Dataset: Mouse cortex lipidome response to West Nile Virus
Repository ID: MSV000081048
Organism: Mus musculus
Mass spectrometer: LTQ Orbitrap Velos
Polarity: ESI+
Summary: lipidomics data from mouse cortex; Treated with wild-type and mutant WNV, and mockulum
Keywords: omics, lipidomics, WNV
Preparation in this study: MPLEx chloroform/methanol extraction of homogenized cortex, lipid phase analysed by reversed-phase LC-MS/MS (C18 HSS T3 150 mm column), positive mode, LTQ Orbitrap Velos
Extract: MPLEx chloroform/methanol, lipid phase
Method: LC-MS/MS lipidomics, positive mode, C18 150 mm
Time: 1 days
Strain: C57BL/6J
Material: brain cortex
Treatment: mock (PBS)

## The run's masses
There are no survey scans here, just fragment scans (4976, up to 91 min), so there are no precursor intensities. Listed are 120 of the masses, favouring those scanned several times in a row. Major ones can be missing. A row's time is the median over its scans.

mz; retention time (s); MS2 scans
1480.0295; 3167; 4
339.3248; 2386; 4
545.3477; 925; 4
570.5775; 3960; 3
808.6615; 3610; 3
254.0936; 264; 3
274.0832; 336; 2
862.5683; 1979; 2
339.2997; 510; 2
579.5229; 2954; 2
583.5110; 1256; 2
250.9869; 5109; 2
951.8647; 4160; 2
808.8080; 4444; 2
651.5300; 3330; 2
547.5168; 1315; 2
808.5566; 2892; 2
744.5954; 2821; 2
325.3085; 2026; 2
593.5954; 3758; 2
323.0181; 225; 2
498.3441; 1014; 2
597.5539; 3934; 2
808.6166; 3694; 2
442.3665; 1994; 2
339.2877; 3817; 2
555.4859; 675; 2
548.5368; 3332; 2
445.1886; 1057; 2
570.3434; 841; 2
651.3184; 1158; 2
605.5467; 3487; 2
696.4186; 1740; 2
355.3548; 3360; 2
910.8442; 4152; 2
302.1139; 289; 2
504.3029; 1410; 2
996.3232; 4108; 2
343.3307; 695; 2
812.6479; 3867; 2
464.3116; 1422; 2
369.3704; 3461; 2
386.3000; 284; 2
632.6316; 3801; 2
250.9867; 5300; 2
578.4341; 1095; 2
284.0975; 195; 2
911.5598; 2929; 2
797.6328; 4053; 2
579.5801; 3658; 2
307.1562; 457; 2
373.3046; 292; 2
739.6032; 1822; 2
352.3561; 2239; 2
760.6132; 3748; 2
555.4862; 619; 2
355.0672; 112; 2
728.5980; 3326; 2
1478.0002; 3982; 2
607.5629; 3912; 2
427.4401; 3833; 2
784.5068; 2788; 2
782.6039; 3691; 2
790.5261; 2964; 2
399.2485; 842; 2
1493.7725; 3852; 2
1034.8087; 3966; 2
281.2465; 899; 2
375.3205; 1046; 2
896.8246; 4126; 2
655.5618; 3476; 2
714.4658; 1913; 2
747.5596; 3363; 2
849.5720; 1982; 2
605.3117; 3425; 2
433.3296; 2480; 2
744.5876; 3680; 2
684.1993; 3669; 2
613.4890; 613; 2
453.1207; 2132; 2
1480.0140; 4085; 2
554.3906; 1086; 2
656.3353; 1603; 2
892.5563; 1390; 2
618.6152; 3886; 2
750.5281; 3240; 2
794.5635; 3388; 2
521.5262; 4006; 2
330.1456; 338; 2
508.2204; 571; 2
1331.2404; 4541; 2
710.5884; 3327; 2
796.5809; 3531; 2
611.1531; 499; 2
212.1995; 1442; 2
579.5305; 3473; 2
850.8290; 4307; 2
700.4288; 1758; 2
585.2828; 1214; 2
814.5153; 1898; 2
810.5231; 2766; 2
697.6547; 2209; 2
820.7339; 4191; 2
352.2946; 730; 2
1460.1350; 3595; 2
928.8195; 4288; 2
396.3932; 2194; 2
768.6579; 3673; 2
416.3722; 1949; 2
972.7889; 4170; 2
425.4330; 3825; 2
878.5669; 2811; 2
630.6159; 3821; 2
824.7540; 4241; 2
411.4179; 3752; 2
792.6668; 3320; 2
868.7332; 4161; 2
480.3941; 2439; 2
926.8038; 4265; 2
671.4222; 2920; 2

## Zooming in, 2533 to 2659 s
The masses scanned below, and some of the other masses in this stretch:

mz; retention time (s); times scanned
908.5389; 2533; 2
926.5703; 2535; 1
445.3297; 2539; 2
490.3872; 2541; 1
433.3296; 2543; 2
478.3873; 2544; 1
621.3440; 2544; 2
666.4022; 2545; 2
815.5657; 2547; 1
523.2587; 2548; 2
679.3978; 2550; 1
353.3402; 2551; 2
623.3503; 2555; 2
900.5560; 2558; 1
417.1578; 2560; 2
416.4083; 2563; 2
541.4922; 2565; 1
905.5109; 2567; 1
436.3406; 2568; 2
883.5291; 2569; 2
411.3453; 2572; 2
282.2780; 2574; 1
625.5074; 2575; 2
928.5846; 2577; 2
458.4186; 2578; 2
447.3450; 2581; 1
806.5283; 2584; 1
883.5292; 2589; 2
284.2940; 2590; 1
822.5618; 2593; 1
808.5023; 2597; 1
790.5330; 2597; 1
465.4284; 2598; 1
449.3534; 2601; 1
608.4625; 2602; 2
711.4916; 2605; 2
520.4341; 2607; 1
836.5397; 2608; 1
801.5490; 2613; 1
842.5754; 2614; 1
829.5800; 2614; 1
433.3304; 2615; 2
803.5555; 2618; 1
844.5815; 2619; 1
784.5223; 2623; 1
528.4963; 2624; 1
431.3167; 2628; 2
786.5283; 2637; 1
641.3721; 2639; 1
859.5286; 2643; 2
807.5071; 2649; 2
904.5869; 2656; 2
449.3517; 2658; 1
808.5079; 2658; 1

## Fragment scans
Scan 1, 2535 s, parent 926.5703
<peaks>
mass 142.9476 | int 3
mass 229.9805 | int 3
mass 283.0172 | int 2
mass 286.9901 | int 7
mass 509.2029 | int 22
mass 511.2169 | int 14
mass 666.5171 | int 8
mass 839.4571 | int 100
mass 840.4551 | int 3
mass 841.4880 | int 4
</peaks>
Ion formula probably C49H85NO13P+. Another ion of the same compound would help confirm this.

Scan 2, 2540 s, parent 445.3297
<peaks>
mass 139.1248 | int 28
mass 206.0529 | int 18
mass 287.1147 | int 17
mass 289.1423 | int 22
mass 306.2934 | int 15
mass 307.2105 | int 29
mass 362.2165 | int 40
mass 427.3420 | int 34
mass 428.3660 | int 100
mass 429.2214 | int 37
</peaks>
Likely siloxane background ion. A better scan would help confirm this. (p = 0.93)

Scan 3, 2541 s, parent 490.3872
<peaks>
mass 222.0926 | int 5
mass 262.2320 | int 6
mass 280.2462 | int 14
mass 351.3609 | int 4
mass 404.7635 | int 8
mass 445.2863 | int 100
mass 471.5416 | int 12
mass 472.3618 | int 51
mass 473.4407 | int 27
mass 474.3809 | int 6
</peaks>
Ion formula probably C30H52NO4+. Some main peaks are unassigned, so the spectrum may be mixed.

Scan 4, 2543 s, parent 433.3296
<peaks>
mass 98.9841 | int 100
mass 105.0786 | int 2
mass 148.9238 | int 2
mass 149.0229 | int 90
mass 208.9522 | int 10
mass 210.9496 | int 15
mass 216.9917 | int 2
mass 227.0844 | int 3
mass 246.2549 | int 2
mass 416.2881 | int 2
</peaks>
Ion formula probably C27H45O4+. Some main peaks are unassigned, so the spectrum may be mixed.

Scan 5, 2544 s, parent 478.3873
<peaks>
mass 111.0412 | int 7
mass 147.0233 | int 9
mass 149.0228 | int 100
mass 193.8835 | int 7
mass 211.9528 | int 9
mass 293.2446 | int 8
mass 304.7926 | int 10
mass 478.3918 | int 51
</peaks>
Ion formula probably C29H52NO4+. (p = 0.74).
Assigned peaks:
  149.0228 C8H5O3+
  478.3918 precursor

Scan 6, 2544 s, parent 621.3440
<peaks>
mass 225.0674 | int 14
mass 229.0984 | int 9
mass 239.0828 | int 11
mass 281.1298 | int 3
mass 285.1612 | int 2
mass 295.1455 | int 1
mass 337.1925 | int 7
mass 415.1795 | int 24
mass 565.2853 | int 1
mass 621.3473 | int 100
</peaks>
Ranked ion formulas (unconfirmed): C34H55O6P2+ 0.54. The first would be C34H54O6P2 as [M+H]+. Assuming C34H55O6P2+: peaks explained: 565.2853 C30H47O6P2+, 415.1795 C20H33O5P2+, 337.1925 C19H30O3P+, 295.1455 C16H24O3P+, 285.1612 C15H26O3P+, 281.1298 C15H22O3P+, 239.0828 C12H16O3P+, 229.0984 C11H18O3P+, 225.0674 C11H14O3P+.

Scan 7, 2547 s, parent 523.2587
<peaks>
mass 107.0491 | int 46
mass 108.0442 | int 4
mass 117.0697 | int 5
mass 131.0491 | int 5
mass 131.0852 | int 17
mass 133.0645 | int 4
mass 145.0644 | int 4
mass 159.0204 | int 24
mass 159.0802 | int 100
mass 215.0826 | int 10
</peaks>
Low-mass fragments fit 131.0852 C10H11+, 107.0491 C7H7O+.

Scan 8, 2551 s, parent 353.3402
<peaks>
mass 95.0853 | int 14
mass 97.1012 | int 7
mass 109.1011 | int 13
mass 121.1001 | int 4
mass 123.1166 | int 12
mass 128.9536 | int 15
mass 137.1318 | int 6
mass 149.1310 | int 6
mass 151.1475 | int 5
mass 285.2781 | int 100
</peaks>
Likely formula C23H44O2 ([M+H]+, ion C23H45O2+). (p = 0.88).
Assigned peaks:
  95.0853 C7H11+
  97.1012 C7H13+
  109.1011 C8H13+
  123.1166 C9H15+
  137.1318 C10H17+
  151.1475 C11H19+
  285.2781 C18H37O2+ (loss of C5H8)

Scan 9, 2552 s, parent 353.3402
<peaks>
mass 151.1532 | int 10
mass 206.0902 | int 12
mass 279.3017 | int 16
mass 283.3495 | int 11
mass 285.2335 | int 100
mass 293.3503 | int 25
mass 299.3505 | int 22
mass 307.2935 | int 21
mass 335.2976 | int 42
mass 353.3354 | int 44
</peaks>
The ion is C23H45O2+. A better scan would help confirm this. Some main peaks are unassigned, so the spectrum may be mixed.

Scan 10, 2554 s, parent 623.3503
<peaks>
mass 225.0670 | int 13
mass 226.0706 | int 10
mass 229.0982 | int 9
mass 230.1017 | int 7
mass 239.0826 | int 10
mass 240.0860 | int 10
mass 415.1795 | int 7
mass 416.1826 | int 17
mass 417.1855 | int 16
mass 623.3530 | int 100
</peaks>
Not annotated.

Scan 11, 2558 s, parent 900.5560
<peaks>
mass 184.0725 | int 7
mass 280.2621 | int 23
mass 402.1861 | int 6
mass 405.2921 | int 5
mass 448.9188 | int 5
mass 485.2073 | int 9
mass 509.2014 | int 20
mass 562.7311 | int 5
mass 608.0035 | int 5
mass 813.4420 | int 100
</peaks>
Ion formula probably C47H83NO13P+. Another ion of the same compound would help confirm this.

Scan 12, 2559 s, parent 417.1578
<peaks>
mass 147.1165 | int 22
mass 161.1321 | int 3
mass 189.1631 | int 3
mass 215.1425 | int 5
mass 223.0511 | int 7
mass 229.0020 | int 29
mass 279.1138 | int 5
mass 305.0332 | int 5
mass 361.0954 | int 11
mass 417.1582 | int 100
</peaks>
[M+H]+ of C19H30O6P2; a weak lead is CC(C)(C)c1ccc(OP2OCC3(COP(O)OC3)CO2)c(C(C)(C)C)c1 or something close to it. (p = 0.51).
Candidates for C19H30O6P2 [M+H]+, with the chance of each:
  CC(C)(C)c1ccc(OP2OCC3(COP(O)OC3)CO2)c(C(C)(C)C)c1 (0.35)
  none of these (0.65)
Assigned peaks:
  147.1165 C11H15+
  161.1321 C12H17+
  189.1631 C14H21+
  215.1425 C15H19O+
  223.0511 C11H12O3P+
  229.0020 C5H11O6P2+
  279.1138 C15H20O3P+
  305.0332 C11H15O6P2+
  361.0954 C15H23O6P2+ (loss of C4H8)
  417.1582 precursor

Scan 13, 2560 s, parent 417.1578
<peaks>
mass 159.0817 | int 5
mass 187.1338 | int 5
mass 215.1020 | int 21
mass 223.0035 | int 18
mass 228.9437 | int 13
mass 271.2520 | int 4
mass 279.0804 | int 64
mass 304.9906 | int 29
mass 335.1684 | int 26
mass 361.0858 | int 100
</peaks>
Ion formula probably C19H31O6P2+. A better scan would help confirm this.

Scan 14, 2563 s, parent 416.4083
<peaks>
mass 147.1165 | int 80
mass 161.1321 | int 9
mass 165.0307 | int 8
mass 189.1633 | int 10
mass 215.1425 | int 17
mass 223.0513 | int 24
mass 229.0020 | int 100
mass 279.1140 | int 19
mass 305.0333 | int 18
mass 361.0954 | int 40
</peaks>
Low-mass fragments fit 161.1321 C12H17+, 147.1165 C11H15+.

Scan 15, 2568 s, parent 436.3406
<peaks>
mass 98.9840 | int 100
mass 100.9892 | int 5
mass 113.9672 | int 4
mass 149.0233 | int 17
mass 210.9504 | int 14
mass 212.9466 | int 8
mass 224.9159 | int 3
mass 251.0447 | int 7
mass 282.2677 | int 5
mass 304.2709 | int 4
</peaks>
Ion formula probably C26H46NO4+. Some main peaks are unassigned, so the spectrum may be mixed.

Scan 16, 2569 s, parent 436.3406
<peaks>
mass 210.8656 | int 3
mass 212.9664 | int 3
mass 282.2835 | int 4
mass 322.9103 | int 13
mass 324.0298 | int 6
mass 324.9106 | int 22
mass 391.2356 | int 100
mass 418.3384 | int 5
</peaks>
Ion formula probably C26H46NO4+. A better scan would help confirm this. Some main peaks are unassigned, so the spectrum may be mixed.

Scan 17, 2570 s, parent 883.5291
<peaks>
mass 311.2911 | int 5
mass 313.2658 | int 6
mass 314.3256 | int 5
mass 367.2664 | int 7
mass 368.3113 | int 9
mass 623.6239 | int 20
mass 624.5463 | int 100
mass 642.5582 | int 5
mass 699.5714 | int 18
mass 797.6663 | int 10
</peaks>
Probably PI 38:6, C47H79O13P, as [M+H]+. A better scan would help confirm this. (p = 0.85).
Assigned peaks:
  624.5463 C42H72O3+•

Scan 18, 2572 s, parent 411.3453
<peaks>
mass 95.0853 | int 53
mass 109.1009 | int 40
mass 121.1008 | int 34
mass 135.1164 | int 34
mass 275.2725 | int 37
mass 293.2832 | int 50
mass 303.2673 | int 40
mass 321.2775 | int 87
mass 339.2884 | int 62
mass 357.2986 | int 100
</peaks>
Ion formula probably C25H47O4+. (p = 0.74).
Assigned peaks:
  95.0853 C7H11+
  109.1009 C8H13+
  121.1008 C9H13+
  135.1164 C10H15+
  275.2725 C20H35+
  293.2832 C20H37O+
  321.2775 C21H37O2+ (loss of C4H10O2)
  339.2884 C21H39O3+ (loss of C4H8O)
  357.2986 C21H41O4+ (loss of C4H6)

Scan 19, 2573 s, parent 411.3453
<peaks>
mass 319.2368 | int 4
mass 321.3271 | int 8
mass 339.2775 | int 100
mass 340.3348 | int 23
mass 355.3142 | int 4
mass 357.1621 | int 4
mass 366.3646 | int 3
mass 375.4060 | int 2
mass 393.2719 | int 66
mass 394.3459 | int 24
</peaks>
Ion formula probably C25H47O4+. A better scan would help confirm this. Some main peaks are unassigned, so the spectrum may be mixed.

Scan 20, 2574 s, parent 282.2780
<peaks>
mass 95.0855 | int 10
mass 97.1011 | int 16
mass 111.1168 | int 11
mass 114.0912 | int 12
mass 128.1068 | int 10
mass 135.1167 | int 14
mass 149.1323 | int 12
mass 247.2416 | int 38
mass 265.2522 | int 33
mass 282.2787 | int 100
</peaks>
A weak lead: FA 18:1 amide, C18H35NO, [M+H]+. (p = 0.53).
Assigned peaks:
  95.0855 C7H11+
  97.1011 C7H13+
  111.1168 C8H15+
  114.0912 C6H12NO+
  128.1068 C7H14NO+
  135.1167 C10H15+
  149.1323 C11H17+
  247.2416 C18H31+ (loss of H2O + NH3)
  265.2522 C18H33O+ (loss of NH3)
  282.2787 precursor

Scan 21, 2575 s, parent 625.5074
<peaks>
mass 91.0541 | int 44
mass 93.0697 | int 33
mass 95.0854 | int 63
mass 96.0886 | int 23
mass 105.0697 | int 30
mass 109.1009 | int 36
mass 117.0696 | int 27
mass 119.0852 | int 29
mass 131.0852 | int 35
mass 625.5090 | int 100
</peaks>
Low-mass fragments fit 131.0852 C10H11+, 119.0852 C9H11+, 117.0696 C9H9+, 109.1009 C8H13+, 105.0697 C8H9+, 95.0854 C7H11+, 93.0697 C7H9+, 91.0541 C7H7+. Possible markers: 91.0541 (benzyl or tropylium).

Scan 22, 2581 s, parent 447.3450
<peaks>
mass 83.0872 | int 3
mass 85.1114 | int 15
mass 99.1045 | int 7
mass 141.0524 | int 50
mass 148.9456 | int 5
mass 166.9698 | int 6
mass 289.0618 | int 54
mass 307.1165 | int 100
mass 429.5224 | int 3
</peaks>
Ion formula probably C28H47O4+. A better scan would help confirm this. Some main peaks are unassigned, so the spectrum may be mixed.

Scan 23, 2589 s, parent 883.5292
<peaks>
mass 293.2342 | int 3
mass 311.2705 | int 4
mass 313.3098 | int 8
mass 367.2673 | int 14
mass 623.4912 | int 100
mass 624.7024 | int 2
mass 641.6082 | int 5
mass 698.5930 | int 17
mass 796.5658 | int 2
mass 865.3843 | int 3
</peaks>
Probably PI 38:6, C47H79O13P, as [M+H]+. A better scan would help confirm this. (p = 0.90).
Assigned peaks:
  313.3098 C20H41O2+
  367.2673 C18H39O7+

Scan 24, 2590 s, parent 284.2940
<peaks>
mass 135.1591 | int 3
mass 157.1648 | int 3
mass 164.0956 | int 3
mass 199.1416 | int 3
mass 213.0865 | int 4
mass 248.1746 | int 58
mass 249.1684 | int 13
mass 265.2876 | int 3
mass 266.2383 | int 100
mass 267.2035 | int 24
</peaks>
Ion formula probably C18H38NO+. Some main peaks are unassigned, so the spectrum may be mixed.

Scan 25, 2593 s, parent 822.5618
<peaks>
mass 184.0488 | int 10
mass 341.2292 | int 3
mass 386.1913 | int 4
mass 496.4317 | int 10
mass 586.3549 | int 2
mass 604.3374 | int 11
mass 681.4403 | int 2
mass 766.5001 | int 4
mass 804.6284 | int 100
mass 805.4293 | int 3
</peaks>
Ion formula probably C46H81NO9P+. A better scan would help confirm this. Some main peaks are unassigned, so the spectrum may be mixed.

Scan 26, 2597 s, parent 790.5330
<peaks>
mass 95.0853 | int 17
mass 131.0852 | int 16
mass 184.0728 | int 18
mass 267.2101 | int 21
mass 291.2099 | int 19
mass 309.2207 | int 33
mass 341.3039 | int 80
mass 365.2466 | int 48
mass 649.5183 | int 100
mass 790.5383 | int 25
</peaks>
Ion formula probably C45H77NO8P+. (p = 0.86).
Assigned peaks:
  95.0853 C7H11+
  131.0852 C10H11+
  184.0728 C5H15NO4P+
  267.2101 C20H27+
  291.2099 C22H27+
  309.2207 C22H29O+
  341.3039 C21H41O3+
  365.2466 C25H33O2+
  649.5183 C43H69O4+
  790.5383 precursor

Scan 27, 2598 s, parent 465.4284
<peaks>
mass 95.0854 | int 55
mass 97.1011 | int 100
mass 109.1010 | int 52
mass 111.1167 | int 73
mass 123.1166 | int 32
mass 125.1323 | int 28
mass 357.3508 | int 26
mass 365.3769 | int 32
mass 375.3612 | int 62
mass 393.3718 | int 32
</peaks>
Ion formula probably C30H57O3+. (p = 0.58).
Assigned peaks:
  95.0854 C7H11+
  97.1011 C7H13+
  109.1010 C8H13+
  111.1167 C8H15+
  123.1166 C9H15+
  125.1323 C9H17+
  365.3769 C25H49O+
  375.3612 C26H47O+ (loss of C4H10O2)
  393.3718 C26H49O2+ (loss of C4H8O)

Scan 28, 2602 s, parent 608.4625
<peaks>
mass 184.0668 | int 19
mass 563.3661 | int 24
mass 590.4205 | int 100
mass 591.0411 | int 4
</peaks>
The ion is C32H67NO7P+. A better scan would help confirm this. Some main peaks are unassigned, so the spectrum may be mixed.

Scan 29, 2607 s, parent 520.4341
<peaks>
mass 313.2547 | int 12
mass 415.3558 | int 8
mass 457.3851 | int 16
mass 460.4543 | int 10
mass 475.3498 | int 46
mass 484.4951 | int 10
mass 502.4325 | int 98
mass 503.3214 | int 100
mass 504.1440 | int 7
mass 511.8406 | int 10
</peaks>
Ion formula probably C32H58NO4+. A better scan would help confirm this. Some main peaks are unassigned, so the spectrum may be mixed.

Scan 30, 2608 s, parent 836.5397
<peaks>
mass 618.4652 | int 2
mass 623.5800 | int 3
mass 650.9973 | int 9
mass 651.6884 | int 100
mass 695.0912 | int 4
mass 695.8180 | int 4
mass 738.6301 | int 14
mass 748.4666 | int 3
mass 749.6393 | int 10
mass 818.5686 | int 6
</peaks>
Ion formula probably C46H79NO10P+. A better scan would help confirm this. Some main peaks are unassigned, so the spectrum may be mixed.

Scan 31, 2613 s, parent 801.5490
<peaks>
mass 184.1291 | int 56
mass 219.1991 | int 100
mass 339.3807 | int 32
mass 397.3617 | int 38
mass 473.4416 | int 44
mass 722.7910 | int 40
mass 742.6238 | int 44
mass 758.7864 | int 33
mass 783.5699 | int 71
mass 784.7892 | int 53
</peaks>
Ion formula probably C48H73N4O6+. Another ion of the same compound would help confirm this.

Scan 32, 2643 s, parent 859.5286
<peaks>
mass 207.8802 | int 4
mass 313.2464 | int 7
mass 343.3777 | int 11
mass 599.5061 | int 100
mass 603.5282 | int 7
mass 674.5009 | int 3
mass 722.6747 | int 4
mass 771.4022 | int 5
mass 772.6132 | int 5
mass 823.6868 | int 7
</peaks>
Ion formula probably C45H80O13P+.

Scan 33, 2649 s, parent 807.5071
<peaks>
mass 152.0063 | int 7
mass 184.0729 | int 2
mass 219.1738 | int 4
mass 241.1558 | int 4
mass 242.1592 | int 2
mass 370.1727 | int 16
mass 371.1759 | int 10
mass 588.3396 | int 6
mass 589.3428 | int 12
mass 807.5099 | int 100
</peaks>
Ion formula probably C48H69N3NaO6+. The selected precursor is its M+1 isotope peak. (p = 0.57)

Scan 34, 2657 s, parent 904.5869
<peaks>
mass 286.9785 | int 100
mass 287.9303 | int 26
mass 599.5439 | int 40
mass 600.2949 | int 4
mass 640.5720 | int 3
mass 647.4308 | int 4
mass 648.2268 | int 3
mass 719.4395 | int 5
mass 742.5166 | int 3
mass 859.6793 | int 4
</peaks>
A weak lead: PI 38:4, C47H83O13P, [M+NH4]+. (p = 0.58).
Assigned peaks:
  286.9785 C6H8O11P+

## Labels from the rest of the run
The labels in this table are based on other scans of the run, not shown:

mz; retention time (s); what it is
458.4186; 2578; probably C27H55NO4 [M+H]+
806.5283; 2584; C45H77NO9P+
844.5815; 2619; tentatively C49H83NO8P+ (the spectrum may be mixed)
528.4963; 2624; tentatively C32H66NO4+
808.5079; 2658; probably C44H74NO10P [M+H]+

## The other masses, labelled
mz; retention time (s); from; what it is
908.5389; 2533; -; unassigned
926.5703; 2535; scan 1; tentatively C49H85NO13P+
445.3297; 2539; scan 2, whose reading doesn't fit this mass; unassigned
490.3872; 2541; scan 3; tentatively C30H52NO4+ (the spectrum may be mixed)
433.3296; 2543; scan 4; tentatively C27H45O4+ (the spectrum may be mixed)
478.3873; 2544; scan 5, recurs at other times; tentatively C29H52NO4+ (perhaps background, or a peak's tail)
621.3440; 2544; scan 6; unassigned
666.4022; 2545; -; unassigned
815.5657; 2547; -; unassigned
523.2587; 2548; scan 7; unassigned
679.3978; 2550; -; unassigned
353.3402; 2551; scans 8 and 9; probably C23H44O2 [M+H]+
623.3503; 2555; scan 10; unassigned
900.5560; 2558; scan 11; tentatively C47H83NO13P+
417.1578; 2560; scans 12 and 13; tentatively CC(C)(C)c1ccc(OP2OCC3(COP(O)OC3)CO2)c(C(C)(C)C)c1 or an isomer, C19H30O6P2 [M+H]+, usually a lab contaminant
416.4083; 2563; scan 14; unassigned
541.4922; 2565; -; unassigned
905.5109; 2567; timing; probably [M+Na]+ of the molecule that gives 883.5291 (likely PI 38:6)
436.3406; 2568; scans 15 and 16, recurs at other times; tentatively C26H46NO4+ (the spectrum may be mixed) (perhaps background, or a peak's tail)
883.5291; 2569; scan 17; likely PI 38:6, C47H79O13P [M+H]+
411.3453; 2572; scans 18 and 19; tentatively C25H47O4+
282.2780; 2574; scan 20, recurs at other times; tentatively FA 18:1 amide, C18H35NO [M+H]+, usually a lab contaminant (perhaps background, or a peak's tail)
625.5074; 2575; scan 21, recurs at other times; unassigned (perhaps background, or a peak's tail)
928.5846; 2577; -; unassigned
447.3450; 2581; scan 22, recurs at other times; tentatively C28H47O4+ (the spectrum may be mixed) (perhaps background, or a peak's tail)
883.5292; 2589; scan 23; likely PI 38:6, C47H79O13P [M+H]+
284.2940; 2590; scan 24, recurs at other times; tentatively C18H38NO+ (the spectrum may be mixed) (perhaps background, or a peak's tail)
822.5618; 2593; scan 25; tentatively C46H81NO9P+ (the spectrum may be mixed)
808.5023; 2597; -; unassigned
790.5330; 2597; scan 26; tentatively C45H77NO8P+
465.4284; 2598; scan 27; tentatively C30H57O3+
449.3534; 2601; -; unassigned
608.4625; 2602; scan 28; probably C32H67NO7P+ (the spectrum may be mixed)
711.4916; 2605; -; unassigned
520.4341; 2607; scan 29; tentatively C32H58NO4+ (the spectrum may be mixed)
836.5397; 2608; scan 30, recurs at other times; tentatively C46H79NO10P+ (the spectrum may be mixed) (perhaps background, or a peak's tail)
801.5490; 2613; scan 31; tentatively C48H73N4O6+
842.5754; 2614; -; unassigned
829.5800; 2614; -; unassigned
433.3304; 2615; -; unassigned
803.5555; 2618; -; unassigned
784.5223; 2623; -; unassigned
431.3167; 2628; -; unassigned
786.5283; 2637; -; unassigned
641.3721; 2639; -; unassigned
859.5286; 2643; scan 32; tentatively C45H80O13P+
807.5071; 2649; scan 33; perhaps an isotope peak of C48H69N3NaO6+
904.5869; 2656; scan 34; tentatively PI 38:4, C47H83O13P [M+NH4]+
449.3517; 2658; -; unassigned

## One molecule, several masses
- At 2569 s, 2 masses probably come from one molecule, likely PI 38:6 (C47H79O13P): 883.5291 [M+H]+ and 905.5109 [M+Na]+.